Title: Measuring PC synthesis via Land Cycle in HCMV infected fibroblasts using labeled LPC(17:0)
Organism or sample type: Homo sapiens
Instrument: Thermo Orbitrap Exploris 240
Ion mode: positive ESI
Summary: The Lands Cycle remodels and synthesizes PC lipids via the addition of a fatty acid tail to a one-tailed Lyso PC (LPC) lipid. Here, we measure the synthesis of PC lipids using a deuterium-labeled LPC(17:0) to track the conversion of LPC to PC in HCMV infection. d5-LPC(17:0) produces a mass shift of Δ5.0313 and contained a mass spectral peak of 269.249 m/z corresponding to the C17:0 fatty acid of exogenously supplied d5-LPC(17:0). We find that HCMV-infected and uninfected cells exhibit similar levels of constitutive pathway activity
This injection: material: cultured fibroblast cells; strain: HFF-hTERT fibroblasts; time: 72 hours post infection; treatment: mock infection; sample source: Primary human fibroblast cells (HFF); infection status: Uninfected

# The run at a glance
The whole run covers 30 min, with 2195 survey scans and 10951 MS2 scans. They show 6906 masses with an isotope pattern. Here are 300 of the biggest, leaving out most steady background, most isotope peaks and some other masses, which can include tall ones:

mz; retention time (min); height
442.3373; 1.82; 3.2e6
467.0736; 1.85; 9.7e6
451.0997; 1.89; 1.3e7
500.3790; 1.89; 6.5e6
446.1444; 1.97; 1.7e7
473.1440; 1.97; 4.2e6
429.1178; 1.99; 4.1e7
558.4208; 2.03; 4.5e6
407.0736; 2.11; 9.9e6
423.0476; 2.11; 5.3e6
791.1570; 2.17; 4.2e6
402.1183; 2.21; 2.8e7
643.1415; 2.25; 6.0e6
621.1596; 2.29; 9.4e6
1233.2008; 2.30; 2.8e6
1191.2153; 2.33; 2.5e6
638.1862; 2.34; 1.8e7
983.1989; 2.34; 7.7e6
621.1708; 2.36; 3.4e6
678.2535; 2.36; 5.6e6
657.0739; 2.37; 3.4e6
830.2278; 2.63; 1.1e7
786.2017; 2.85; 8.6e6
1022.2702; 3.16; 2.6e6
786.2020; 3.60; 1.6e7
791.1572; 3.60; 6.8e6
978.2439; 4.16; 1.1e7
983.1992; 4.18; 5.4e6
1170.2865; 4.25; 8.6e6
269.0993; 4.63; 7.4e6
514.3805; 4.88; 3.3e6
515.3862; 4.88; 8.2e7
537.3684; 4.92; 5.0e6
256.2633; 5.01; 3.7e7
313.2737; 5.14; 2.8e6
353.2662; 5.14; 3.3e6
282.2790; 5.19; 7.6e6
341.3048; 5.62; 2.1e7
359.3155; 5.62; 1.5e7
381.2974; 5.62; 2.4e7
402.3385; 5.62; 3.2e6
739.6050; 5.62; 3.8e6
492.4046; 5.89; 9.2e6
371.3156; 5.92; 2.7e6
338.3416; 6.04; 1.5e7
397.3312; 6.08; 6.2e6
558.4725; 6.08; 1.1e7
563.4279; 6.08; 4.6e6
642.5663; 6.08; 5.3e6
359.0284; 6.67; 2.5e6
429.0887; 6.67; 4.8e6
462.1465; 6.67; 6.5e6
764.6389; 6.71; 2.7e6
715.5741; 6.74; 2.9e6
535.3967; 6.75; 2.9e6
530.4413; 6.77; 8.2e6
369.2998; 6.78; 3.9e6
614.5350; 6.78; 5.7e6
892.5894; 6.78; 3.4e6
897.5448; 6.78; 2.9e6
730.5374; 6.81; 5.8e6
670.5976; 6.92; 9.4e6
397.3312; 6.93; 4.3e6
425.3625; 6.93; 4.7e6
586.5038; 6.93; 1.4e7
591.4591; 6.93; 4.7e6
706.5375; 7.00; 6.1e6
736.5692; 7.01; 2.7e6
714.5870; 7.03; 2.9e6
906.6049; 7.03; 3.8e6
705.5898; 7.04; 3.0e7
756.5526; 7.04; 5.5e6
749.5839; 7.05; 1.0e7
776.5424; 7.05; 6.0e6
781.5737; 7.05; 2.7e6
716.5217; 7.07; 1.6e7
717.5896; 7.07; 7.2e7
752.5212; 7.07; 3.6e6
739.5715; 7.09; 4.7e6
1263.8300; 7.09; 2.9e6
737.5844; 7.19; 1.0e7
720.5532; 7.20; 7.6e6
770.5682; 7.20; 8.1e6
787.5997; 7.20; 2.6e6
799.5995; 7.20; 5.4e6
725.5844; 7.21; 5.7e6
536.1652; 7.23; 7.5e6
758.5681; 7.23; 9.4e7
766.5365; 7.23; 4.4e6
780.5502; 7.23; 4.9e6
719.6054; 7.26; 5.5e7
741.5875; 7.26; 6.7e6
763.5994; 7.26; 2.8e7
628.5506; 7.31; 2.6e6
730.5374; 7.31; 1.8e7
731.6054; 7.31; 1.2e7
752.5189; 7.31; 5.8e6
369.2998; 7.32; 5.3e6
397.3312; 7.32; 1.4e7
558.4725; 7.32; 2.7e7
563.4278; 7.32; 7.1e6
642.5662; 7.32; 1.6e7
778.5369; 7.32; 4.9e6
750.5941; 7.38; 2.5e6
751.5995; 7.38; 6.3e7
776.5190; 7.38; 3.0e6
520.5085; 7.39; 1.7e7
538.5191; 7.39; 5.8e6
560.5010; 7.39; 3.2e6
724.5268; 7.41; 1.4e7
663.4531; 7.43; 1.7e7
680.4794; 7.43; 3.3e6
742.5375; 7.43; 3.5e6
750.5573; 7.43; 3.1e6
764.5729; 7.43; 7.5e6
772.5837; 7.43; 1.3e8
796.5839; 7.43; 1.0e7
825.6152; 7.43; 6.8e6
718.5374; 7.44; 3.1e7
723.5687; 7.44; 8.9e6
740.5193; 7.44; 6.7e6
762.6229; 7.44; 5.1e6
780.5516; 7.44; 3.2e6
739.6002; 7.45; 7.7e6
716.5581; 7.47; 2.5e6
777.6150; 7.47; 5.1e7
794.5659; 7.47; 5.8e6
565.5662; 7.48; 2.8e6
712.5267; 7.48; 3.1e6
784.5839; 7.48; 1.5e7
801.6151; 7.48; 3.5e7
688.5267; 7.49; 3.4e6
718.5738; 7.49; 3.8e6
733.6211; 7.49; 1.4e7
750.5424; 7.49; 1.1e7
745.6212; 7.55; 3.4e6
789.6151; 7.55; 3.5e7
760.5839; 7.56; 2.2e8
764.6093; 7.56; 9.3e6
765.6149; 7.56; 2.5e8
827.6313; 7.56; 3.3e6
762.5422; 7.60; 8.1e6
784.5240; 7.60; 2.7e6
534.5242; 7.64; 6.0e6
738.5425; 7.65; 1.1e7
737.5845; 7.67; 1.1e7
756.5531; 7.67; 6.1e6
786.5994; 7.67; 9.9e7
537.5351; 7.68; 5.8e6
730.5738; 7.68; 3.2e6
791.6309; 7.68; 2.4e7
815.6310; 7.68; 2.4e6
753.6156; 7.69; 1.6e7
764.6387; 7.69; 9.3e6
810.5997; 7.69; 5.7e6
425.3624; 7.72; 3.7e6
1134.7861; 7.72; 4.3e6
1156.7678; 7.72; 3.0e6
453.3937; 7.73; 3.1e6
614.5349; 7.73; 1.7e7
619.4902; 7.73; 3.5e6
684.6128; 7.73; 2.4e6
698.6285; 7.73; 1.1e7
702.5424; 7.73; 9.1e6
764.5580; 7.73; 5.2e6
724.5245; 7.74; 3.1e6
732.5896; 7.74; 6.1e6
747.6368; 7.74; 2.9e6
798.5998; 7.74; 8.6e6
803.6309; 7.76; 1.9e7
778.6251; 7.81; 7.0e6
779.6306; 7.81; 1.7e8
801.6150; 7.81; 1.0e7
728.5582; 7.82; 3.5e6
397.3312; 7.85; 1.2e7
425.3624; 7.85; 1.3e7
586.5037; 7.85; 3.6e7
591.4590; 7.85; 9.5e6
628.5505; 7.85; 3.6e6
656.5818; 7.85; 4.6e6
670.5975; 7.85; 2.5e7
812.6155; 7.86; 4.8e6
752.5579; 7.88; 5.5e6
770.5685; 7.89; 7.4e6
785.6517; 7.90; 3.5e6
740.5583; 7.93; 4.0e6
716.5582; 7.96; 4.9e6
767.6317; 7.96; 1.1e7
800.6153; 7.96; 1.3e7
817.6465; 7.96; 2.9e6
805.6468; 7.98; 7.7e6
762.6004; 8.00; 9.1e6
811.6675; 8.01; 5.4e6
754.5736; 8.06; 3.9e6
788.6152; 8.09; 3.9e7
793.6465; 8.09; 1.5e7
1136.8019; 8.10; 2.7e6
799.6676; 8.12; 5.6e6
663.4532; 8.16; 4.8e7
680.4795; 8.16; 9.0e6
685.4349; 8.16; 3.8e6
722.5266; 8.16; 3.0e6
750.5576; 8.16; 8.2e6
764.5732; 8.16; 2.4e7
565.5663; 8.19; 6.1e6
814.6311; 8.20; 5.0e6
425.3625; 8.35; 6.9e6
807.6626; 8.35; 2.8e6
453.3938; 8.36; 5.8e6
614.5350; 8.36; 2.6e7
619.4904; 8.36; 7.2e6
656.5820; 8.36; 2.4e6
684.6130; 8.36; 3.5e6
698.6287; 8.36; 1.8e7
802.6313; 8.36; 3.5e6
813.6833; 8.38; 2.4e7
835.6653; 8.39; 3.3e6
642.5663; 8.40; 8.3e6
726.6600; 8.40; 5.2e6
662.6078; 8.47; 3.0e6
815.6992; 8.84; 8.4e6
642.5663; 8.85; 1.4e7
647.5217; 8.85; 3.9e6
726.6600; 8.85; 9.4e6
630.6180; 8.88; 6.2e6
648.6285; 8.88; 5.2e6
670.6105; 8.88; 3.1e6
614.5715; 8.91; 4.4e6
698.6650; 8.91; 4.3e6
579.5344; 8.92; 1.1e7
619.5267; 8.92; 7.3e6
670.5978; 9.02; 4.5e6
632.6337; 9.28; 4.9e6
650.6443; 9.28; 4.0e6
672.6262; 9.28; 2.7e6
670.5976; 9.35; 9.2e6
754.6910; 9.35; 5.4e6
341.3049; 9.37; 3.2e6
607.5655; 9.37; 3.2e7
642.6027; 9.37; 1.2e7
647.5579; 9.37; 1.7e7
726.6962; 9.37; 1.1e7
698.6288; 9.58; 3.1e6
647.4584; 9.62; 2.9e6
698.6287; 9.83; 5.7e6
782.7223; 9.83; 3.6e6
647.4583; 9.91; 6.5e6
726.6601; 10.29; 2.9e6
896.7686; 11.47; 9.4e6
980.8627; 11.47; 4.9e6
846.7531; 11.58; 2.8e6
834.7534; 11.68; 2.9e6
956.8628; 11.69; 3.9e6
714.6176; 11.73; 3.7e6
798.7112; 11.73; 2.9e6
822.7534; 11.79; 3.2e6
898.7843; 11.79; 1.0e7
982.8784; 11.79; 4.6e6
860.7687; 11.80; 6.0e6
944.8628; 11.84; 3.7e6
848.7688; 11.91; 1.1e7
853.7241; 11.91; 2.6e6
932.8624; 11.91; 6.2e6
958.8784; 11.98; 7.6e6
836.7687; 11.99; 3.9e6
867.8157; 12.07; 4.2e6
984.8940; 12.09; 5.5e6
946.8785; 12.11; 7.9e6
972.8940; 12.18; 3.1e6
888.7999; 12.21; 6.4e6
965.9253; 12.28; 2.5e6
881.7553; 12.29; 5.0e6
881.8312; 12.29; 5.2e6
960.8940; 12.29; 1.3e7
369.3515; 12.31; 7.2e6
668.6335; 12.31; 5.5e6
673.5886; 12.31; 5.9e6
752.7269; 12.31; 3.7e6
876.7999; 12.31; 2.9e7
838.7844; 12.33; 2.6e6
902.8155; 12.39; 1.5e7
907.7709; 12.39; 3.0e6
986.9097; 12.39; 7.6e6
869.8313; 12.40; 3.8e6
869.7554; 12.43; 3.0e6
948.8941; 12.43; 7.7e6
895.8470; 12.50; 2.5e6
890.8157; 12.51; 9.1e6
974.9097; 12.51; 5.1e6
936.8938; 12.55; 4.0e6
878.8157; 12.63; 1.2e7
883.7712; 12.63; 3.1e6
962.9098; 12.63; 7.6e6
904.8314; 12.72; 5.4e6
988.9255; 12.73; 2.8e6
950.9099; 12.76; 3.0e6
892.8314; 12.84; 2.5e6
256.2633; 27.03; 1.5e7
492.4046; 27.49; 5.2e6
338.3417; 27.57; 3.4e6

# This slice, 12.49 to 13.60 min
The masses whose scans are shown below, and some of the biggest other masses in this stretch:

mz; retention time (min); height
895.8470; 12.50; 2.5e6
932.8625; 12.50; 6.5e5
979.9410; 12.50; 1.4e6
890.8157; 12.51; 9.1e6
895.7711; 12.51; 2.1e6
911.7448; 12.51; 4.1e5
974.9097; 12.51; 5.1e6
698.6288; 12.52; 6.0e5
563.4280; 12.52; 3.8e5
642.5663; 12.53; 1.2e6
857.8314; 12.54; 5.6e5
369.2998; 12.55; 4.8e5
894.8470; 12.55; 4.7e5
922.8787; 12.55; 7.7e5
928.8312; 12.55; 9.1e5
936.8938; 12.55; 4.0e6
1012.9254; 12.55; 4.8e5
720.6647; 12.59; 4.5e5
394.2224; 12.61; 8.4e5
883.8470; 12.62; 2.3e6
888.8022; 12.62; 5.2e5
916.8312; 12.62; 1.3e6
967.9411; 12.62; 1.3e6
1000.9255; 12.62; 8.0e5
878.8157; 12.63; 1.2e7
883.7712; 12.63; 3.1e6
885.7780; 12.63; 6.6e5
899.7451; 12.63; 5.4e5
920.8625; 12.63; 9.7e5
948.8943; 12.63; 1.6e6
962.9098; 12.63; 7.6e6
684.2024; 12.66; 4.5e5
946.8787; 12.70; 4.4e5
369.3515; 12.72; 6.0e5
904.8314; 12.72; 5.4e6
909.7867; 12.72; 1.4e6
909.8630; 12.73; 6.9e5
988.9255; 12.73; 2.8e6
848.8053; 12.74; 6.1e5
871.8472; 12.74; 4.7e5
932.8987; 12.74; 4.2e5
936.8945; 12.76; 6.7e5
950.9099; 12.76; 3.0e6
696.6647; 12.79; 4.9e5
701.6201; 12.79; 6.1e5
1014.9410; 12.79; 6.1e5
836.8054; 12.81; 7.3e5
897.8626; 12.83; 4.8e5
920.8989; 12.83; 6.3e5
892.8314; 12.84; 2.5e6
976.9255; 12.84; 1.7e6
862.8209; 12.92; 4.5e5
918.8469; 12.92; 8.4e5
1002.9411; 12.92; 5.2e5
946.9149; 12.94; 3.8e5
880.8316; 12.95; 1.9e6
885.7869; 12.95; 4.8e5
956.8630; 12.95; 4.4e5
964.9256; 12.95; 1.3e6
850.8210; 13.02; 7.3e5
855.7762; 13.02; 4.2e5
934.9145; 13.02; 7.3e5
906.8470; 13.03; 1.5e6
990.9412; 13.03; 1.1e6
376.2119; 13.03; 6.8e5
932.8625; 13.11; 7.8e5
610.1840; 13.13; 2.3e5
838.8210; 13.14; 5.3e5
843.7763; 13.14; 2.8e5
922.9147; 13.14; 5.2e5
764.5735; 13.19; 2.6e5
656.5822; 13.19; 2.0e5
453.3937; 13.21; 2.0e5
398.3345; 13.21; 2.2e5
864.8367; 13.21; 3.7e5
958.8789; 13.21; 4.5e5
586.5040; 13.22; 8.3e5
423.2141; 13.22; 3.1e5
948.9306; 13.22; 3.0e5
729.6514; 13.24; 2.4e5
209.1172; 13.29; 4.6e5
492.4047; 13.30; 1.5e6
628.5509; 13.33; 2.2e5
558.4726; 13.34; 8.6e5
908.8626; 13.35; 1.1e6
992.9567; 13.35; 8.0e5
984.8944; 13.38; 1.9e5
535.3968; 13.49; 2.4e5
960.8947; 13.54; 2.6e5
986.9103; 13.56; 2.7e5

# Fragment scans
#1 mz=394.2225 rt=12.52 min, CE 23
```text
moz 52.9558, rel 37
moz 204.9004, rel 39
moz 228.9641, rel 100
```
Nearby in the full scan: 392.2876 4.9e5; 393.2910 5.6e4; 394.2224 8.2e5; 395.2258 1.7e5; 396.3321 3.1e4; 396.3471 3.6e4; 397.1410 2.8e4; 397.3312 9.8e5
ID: Best ion formula, uncertain: C21H32NO6+. This scan alone may not settle the call.

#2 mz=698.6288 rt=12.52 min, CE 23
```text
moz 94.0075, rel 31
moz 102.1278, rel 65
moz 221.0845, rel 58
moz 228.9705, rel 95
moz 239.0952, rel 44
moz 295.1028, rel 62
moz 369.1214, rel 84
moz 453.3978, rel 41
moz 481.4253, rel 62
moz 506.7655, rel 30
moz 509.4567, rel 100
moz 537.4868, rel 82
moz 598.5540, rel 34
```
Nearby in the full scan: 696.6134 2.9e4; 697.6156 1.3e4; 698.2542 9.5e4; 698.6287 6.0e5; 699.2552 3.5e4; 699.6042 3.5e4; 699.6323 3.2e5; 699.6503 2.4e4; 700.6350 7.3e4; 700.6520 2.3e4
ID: Composition C42H84NO6+; not identified further.

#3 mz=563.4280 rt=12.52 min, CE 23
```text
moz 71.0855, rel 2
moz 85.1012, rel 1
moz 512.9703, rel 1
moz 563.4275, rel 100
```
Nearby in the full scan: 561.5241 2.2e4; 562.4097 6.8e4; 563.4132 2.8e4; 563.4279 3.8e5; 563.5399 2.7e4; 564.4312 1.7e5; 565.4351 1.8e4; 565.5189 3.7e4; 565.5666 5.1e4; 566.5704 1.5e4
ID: Best ion formula, uncertain: C32H60NaO6+.
Peaks: m/z 71.0855 C5H11+; m/z 85.1012 C6H13+; m/z 563.4275 C32H60NaO6+ (precursor)

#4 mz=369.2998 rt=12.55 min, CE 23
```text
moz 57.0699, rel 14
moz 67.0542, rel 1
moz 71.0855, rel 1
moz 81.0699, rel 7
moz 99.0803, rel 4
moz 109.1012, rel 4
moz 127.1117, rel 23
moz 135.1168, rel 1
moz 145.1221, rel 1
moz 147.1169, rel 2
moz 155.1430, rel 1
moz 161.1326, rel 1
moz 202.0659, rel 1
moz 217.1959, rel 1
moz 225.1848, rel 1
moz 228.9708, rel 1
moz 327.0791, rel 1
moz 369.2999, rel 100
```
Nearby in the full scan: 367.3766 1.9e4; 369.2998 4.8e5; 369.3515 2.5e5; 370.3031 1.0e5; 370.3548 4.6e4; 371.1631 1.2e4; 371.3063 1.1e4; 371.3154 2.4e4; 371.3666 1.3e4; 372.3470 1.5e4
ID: Best ion formula, uncertain: C22H41O4+.
Peaks: m/z 57.0699 C4H9+; m/z 67.0542 C5H7+; m/z 71.0855 C5H11+; m/z 81.0699 C6H9+; m/z 99.0803 C6H11O+; m/z 109.1012 C8H13+; m/z 127.1117 C8H15O+; m/z 147.1169 C11H15+; m/z 161.1326 C12H17+; m/z 225.1848 C14H25O2+; m/z 369.2999 C22H41O4+ (precursor)

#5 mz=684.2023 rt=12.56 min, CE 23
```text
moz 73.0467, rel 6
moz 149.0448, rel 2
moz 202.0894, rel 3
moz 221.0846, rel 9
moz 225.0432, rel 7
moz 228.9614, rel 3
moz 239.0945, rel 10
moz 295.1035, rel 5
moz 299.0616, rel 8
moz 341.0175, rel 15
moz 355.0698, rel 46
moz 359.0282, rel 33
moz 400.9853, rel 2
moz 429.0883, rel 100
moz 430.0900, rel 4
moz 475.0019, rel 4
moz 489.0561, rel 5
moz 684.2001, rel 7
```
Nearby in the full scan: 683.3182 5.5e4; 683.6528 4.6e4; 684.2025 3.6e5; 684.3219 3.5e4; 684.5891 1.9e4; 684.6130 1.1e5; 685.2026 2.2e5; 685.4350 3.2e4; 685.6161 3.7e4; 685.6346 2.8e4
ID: Likely siloxane background ion.

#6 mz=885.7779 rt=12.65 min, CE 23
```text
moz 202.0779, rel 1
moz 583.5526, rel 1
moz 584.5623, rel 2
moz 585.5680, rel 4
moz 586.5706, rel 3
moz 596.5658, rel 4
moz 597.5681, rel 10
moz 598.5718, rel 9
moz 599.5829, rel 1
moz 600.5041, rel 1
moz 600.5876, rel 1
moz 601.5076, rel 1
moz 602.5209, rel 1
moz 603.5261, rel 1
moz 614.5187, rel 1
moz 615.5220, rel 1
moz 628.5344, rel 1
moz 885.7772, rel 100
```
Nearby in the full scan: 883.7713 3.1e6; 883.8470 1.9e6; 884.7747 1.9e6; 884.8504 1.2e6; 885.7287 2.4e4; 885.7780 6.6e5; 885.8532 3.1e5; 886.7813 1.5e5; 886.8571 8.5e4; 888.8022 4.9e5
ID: Best ion formula, uncertain: C55H104NaO6+. What was isolated is the M+2 isotope of that ion.

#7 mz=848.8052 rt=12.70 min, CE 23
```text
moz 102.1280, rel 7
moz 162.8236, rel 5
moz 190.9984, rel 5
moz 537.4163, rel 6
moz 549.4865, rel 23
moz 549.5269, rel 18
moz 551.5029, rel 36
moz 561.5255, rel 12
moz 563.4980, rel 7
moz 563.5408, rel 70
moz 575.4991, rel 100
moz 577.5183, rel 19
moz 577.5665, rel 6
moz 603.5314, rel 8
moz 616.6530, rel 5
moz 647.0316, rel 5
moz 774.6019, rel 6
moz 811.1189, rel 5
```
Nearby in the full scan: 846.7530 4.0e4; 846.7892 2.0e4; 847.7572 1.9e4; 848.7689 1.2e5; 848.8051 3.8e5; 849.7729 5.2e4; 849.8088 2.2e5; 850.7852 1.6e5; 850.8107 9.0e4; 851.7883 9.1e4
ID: Best ion formula, uncertain: C54H106NO5+.
Peaks: m/z 549.4865 C35H65O4+; m/z 551.5029 C35H67O4+; m/z 561.5255 C37H69O3+; m/z 563.5408 C37H71O3+; m/z 577.5183 C37H69O4+

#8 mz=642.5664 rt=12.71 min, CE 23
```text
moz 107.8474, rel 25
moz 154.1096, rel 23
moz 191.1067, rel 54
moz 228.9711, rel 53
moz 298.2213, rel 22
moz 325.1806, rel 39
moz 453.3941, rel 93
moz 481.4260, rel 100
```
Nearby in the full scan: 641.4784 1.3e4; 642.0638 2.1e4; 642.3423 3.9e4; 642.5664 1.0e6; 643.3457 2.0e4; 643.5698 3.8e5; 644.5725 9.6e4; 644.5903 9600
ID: Best ion formula, uncertain: C38H76NO6+.
Peaks: m/z 191.1067 C12H15O2+; m/z 453.3941 C28H53O4+; m/z 481.4260 C30H57O4+

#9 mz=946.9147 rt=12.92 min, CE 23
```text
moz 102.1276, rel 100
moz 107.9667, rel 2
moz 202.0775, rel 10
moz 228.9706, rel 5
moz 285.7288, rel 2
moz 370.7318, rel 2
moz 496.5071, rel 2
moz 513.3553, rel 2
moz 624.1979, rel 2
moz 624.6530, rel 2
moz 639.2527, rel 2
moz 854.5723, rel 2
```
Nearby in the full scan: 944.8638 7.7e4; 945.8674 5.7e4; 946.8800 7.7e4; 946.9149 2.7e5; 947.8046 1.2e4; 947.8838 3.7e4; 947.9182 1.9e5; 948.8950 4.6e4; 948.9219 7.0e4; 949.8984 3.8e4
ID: Best ion formula, uncertain: C61H120NO5+. This ion alone may not settle the call.
Peaks: m/z 102.1276 C6H16N+

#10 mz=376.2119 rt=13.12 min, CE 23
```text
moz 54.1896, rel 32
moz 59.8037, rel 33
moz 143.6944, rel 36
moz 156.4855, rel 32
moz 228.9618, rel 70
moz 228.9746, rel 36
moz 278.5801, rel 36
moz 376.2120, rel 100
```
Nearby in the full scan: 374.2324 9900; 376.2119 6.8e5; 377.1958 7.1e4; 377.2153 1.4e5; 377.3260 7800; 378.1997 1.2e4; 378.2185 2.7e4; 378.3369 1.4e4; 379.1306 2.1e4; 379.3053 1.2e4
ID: Best ion formula, uncertain: C21H30NO5+. This scan alone may not settle the call. Some main peaks are unassigned, so the spectrum may be mixed.

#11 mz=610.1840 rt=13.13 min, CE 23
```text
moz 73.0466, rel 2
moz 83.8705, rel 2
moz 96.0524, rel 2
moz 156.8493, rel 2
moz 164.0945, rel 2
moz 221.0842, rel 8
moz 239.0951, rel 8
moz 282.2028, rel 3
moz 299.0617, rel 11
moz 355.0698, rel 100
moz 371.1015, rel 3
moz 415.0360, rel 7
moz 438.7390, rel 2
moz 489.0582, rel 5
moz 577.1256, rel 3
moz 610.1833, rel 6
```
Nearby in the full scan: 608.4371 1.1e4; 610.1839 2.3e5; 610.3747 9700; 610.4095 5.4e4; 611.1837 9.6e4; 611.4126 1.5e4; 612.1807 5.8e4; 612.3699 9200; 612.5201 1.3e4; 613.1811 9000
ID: Likely siloxane background ion.

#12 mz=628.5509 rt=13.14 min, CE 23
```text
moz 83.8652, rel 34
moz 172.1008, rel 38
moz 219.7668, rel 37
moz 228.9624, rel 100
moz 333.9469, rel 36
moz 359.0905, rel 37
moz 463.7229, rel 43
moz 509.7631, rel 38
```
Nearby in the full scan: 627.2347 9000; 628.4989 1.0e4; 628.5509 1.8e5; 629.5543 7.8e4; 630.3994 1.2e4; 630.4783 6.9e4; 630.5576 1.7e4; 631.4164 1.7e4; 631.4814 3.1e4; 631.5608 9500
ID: Best ion formula, uncertain: C37H74NO6+. This scan alone may not settle the call. Some main peaks are unassigned, so the spectrum may be mixed.

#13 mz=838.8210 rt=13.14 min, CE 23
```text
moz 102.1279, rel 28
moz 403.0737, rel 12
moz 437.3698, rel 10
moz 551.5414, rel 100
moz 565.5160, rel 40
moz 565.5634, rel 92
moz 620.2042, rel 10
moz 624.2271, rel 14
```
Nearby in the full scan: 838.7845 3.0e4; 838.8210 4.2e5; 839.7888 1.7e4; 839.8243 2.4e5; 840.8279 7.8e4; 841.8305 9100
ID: Best ion formula, uncertain: C53H108NO5+.

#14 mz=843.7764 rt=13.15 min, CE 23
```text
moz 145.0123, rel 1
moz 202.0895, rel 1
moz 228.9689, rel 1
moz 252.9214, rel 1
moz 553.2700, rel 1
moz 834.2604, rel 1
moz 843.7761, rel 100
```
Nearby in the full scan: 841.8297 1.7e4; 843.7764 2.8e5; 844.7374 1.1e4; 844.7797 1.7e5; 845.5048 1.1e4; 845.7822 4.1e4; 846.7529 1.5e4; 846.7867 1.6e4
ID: Best ion formula, uncertain: C53H104NaO5+. This ion alone may not settle the call.

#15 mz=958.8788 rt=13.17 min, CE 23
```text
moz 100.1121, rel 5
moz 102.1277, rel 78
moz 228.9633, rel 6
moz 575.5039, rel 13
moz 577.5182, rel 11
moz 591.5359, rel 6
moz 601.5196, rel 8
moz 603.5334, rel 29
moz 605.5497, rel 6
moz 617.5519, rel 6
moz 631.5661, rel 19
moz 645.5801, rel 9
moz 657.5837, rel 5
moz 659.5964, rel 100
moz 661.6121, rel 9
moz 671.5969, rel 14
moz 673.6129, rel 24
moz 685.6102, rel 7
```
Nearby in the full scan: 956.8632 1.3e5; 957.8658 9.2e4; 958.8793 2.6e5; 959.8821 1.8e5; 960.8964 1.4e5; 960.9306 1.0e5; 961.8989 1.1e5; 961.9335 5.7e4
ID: Best ion formula, uncertain: C61H116NO6+. This scan alone may not settle the call.
Peaks: m/z 575.5039 C37H67O4+; m/z 577.5182 C37H69O4+; m/z 591.5359 C38H71O4+; m/z 601.5196 C39H69O4+; m/z 603.5334 C39H71O4+; m/z 605.5497 C39H73O4+; m/z 617.5519 C40H73O4+; m/z 631.5661 C41H75O4+; m/z 645.5801 C42H77O4+; m/z 659.5964 C43H79O4+; m/z 661.6121 C43H81O4+; m/z 671.5969 C44H79O4+; m/z 673.6129 C44H81O4+

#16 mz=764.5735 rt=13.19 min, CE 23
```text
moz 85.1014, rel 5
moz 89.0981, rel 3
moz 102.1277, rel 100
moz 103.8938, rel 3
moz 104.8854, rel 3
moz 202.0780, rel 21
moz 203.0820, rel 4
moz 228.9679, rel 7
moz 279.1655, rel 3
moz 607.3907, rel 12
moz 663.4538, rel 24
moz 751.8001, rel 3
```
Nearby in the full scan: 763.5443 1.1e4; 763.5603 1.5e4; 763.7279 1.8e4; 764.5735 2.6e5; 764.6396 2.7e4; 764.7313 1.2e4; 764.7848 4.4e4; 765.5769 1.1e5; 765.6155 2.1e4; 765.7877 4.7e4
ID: No confident match or formula.

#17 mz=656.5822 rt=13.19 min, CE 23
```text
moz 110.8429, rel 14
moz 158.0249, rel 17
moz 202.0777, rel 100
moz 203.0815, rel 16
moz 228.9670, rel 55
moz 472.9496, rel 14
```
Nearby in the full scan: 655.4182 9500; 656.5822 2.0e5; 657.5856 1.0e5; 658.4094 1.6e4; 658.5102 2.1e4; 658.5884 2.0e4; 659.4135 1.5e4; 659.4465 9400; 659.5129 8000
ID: Best ion formula, uncertain: C39H78NO6+. This scan alone may not settle the call.

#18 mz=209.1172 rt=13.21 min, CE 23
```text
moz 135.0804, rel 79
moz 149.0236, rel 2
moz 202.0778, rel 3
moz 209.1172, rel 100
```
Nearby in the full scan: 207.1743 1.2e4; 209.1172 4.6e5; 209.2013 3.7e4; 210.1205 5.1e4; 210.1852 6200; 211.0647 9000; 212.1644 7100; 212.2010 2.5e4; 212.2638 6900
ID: Likely formula C12H16O3 ([M+H]+, ion C12H17O3+).
Peaks: m/z 135.0804 C9H11O+ loss of C3H6O2; m/z 209.1172 C12H17O3+ (precursor)

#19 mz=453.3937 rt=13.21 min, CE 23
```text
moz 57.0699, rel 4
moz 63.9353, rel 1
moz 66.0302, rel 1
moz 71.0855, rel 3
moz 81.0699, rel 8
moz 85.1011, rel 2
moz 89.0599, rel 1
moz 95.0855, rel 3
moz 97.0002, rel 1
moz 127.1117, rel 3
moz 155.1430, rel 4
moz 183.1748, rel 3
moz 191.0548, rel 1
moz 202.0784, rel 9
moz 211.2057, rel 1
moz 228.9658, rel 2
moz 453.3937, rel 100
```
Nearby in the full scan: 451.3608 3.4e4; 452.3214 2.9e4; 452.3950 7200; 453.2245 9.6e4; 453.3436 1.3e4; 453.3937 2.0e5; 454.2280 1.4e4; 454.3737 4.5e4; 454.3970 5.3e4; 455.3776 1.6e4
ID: Composition C28H53O4+; not identified further. May be an in-source fragment.
Peaks: m/z 57.0699 C4H9+; m/z 71.0855 C5H11+; m/z 81.0699 C6H9+; m/z 85.1011 C6H13+; m/z 95.0855 C7H11+; m/z 127.1117 C8H15O+; m/z 155.1430 C10H19O+; m/z 183.1748 C12H23O+; m/z 211.2057 C14H27O+; m/z 453.3937 C28H53O4+ (precursor)

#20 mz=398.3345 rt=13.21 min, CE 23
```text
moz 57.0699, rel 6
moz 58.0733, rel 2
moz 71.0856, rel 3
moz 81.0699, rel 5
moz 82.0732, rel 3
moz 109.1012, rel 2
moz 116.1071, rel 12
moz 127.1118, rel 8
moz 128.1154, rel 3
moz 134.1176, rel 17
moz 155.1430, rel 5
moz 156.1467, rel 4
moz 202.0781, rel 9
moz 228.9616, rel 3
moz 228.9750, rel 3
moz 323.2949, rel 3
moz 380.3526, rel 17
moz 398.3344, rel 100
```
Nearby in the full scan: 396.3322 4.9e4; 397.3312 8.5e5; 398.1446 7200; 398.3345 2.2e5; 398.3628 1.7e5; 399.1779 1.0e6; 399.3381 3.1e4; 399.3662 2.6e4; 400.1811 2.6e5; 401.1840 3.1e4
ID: Composition C24H45O4+; not identified further. What was isolated is the M+1 isotope of that ion.

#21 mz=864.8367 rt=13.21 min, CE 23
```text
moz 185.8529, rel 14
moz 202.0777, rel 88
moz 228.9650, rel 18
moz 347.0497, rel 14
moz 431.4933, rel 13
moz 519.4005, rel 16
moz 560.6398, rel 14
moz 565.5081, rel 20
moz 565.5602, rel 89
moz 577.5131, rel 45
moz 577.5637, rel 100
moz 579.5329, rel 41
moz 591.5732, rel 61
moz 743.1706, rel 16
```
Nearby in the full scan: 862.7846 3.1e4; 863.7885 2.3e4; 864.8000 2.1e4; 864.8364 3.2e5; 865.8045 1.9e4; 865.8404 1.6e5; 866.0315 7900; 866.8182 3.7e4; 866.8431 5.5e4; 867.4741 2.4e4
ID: Best ion formula, uncertain: C55H110NO5+.

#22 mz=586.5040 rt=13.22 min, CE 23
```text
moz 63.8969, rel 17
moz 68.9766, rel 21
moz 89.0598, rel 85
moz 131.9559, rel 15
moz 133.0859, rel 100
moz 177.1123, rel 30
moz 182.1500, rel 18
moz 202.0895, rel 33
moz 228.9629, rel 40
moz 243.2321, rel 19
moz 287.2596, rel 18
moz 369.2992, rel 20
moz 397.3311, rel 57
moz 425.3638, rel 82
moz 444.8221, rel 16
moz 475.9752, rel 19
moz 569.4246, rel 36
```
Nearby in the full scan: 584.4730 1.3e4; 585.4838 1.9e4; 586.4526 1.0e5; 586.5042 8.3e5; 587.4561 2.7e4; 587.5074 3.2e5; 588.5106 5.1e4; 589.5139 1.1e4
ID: Best ion formula, uncertain: C34H68NO6+.

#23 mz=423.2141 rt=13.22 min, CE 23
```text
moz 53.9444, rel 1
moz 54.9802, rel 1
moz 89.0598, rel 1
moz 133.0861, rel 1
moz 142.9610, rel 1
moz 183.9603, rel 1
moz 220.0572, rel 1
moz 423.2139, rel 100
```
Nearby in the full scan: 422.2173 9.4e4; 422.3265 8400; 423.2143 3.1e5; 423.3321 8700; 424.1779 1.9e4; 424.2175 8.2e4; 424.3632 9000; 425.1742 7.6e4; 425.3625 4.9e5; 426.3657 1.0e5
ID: Best ion formula, uncertain: C24H32NaO5+. This ion alone may not settle the call.

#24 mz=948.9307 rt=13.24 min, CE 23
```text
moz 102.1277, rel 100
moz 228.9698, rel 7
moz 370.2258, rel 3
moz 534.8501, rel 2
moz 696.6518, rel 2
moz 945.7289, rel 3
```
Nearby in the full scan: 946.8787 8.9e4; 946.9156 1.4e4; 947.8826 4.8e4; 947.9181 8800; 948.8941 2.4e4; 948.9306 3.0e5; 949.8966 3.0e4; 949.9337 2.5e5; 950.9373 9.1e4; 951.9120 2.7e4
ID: Best ion formula, uncertain: C61H122NO5+.

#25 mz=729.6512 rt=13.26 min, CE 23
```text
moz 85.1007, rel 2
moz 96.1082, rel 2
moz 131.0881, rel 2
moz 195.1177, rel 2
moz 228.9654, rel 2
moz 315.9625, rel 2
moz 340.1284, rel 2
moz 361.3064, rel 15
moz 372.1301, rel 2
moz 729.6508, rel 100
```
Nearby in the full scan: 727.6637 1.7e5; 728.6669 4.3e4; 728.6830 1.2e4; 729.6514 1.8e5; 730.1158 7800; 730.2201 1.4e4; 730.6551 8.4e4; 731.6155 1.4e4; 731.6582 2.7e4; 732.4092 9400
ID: Best ion formula, uncertain: C49H86NaO2+. This scan alone may not settle the call.

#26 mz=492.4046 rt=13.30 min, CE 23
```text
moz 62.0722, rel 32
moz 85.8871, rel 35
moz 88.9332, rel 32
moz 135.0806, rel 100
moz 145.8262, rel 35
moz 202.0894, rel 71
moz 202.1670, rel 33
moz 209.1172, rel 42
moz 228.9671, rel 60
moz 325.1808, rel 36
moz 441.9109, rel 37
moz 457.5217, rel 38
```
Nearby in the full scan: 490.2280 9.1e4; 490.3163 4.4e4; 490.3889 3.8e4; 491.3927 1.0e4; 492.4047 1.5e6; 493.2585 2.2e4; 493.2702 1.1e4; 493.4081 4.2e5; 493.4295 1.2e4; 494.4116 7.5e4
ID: Best ion formula, uncertain: C30H54NO4+. Some main peaks are unassigned, so the spectrum may be mixed.

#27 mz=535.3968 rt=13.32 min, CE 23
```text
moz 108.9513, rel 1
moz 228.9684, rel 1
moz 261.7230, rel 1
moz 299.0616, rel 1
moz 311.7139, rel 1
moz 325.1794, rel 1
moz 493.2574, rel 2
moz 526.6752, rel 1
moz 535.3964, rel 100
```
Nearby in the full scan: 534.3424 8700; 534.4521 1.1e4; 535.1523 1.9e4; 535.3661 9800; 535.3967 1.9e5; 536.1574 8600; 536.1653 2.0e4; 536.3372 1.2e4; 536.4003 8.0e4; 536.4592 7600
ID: Best ion formula, uncertain: C30H56NaO6+. This ion alone may not settle the call.

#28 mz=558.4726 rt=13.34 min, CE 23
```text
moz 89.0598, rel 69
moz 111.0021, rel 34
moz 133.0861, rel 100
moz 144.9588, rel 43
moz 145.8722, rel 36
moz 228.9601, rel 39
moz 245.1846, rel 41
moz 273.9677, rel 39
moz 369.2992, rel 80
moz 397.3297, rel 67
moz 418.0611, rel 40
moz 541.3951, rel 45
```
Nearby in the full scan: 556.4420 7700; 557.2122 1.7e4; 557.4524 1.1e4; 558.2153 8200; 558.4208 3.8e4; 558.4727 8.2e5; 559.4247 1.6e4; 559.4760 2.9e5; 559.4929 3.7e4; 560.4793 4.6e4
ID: Composition C32H64NO6+; not identified further. This scan alone may not settle the call. Some main peaks are unassigned, so the spectrum may be mixed.

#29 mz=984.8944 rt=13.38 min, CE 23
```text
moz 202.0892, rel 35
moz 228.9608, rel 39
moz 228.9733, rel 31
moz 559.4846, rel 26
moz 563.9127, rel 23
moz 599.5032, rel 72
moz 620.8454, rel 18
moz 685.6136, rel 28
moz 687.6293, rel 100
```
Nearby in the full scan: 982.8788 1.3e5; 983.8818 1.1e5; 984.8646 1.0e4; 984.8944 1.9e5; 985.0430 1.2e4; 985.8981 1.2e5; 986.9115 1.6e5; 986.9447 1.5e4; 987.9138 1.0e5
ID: Level 3: TG 60:4 | C63H114O6 | [M+NH4]+. Only the total of carbons and double bonds is known.
Peaks: m/z 599.5032 C39H67O4+; m/z 685.6136 C45H81O4+; m/z 687.6293 C45H83O4+

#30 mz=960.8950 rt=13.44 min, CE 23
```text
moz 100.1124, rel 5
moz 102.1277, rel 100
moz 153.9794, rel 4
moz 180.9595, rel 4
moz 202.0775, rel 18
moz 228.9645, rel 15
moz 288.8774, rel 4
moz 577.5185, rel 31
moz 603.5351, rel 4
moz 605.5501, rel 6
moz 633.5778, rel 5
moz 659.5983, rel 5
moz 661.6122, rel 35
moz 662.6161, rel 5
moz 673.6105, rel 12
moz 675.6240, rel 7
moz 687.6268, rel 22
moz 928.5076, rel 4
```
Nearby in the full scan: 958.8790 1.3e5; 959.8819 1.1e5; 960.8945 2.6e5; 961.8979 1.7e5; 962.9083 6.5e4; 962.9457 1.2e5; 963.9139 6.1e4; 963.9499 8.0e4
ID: Composition C61H118NO6+; not identified further.
Peaks: m/z 577.5185 C37H69O4+; m/z 603.5351 C39H71O4+; m/z 605.5501 C39H73O4+; m/z 659.5983 C43H79O4+; m/z 661.6122 C43H81O4+; m/z 673.6105 C44H81O4+; m/z 687.6268 C45H83O4+

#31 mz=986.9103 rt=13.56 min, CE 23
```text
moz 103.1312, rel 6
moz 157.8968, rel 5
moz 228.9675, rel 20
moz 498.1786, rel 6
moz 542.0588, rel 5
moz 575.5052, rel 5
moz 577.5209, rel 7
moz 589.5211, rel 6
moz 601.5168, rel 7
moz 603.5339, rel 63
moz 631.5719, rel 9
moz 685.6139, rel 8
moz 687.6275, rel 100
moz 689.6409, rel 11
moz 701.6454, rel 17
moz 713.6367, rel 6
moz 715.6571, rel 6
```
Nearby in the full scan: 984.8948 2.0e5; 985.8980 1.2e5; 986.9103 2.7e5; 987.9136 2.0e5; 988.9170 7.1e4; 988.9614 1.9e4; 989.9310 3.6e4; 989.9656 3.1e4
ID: [M+NH4]+ of TG 60:3, C63H116O6 (rule-based lipid annotation).
Peaks: m/z 603.5339 C39H71O4+; m/z 685.6139 C45H81O4+; m/z 687.6275 C45H83O4+; m/z 701.6454 C46H85O4+

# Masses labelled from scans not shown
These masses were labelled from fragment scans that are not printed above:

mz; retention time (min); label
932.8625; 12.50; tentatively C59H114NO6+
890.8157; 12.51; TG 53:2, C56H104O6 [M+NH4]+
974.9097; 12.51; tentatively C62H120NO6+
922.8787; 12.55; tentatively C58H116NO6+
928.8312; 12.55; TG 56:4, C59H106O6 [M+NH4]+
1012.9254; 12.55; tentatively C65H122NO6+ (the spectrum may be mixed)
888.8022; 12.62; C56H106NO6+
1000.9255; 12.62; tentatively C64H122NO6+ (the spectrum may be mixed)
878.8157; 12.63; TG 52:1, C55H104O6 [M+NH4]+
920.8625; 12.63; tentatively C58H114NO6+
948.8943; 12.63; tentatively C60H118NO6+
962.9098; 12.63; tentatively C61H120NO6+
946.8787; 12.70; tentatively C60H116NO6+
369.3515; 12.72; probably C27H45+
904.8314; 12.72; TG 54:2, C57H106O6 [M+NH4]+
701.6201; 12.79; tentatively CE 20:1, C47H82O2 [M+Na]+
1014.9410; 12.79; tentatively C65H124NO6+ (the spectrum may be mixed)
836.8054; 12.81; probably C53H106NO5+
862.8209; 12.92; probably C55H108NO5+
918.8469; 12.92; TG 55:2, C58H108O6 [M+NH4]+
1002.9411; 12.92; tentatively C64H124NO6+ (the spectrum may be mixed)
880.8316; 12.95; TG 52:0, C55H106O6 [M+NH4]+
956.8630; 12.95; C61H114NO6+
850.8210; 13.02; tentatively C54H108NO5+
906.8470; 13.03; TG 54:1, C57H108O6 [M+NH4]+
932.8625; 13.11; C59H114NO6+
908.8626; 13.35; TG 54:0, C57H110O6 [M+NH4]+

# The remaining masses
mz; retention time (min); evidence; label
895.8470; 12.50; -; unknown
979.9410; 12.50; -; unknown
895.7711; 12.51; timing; probably [M+Na]+ of the molecule that gives 890.8157 (TG 53:2)
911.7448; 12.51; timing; probably [M+K]+ of the molecule that gives 890.8157 (TG 53:2)
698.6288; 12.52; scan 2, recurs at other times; probably C42H84NO6+ (perhaps background, or a peak's tail)
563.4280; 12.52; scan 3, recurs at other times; tentatively C32H60NaO6+ (perhaps background, or a peak's tail)
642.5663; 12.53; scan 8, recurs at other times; tentatively C38H76NO6+ (perhaps background, or a peak's tail)
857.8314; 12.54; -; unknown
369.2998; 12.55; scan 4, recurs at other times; tentatively C22H41O4+ (perhaps background, or a peak's tail)
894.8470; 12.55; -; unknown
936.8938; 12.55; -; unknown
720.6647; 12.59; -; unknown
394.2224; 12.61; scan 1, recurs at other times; tentatively C21H32NO6+ (perhaps background, or a peak's tail)
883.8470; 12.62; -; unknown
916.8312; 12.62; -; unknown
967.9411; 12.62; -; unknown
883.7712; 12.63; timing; probably [M+Na]+ of the molecule that gives 878.8157 (TG 52:1)
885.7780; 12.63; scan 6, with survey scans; probably an isotope peak of 883.7712
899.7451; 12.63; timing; probably [M+K]+ of the molecule that gives 878.8157 (TG 52:1)
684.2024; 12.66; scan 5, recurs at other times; probably a siloxane background ion (perhaps background, or a peak's tail)
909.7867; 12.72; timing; probably [M+Na]+ of the molecule that gives 904.8314 (TG 54:2)
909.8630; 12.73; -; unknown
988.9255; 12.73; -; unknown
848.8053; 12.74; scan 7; tentatively C54H106NO5+
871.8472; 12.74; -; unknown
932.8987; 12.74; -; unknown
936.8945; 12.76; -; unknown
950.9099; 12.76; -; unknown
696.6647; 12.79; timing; probably [M+NH4]+ of the molecule that gives 701.6201 (tentatively CE 20:1)
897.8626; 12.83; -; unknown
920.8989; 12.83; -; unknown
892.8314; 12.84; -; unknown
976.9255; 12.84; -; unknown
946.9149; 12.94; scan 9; tentatively C61H120NO5+
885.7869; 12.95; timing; probably [M+Na]+ of the molecule that gives 880.8316 (TG 52:0)
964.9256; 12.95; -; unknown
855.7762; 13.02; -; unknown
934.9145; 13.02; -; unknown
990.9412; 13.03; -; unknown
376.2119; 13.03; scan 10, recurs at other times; tentatively C21H30NO5+ (the spectrum may be mixed) (perhaps background, or a peak's tail)
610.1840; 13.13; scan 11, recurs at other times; probably a siloxane background ion (perhaps background, or a peak's tail)
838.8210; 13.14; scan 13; tentatively C53H108NO5+
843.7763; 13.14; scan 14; tentatively C53H104NaO5+
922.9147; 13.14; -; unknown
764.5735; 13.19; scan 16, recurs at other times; unknown (perhaps background, or a peak's tail)
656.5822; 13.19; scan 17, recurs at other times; tentatively C39H78NO6+ (perhaps background, or a peak's tail)
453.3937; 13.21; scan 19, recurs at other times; C28H53O4+ (perhaps background, or a peak's tail)
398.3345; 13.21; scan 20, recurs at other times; perhaps an isotope peak of C24H45O4+ (perhaps background, or a peak's tail)
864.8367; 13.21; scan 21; tentatively C55H110NO5+
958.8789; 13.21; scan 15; tentatively C61H116NO6+
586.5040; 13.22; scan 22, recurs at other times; tentatively C34H68NO6+ (perhaps background, or a peak's tail)
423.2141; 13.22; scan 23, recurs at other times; tentatively C24H32NaO5+ (perhaps background, or a peak's tail)
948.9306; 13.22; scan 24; tentatively C61H122NO5+
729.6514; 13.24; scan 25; tentatively C49H86NaO2+
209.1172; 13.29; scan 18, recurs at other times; probably C12H16O3 [M+H]+ (perhaps background, or a peak's tail)
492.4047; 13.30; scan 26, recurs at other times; tentatively C30H54NO4+ (the spectrum may be mixed) (perhaps background, or a peak's tail)
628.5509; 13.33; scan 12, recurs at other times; tentatively C37H74NO6+ (the spectrum may be mixed) (perhaps background, or a peak's tail)
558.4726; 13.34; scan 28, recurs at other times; probably C32H64NO6+ (the spectrum may be mixed) (perhaps background, or a peak's tail)
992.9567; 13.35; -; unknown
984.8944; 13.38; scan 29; TG 60:4, C63H114O6 [M+NH4]+
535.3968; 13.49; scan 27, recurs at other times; tentatively C30H56NaO6+ (perhaps background, or a peak's tail)
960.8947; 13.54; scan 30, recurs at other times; C61H118NO6+ (perhaps background, or a peak's tail)
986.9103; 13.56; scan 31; TG 60:3, C63H116O6 [M+NH4]+

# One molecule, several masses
- At 12.51 min, 3 masses probably come from one molecule, TG 53:2 (C56H104O6): 890.8157 [M+NH4]+, 895.7711 [M+Na]+ and 911.7448 [M+K]+.
- At 12.63 min, 3 masses probably come from one molecule, TG 52:1 (C55H104O6): 878.8157 [M+NH4]+, 883.7712 [M+Na]+ and 899.7451 [M+K]+.
- At 12.72 min, 2 masses probably come from one molecule, TG 54:2 (C57H106O6): 904.8314 [M+NH4]+ and 909.7867 [M+Na]+.
- At 12.79 min, 2 masses probably come from one molecule, tentatively CE 20:1 (C47H82O2): 701.6201 [M+Na]+ and 696.6647 [M+NH4]+.
- At 12.95 min, 2 masses probably come from one molecule, TG 52:0 (C55H106O6): 880.8316 [M+NH4]+ and 885.7869 [M+Na]+.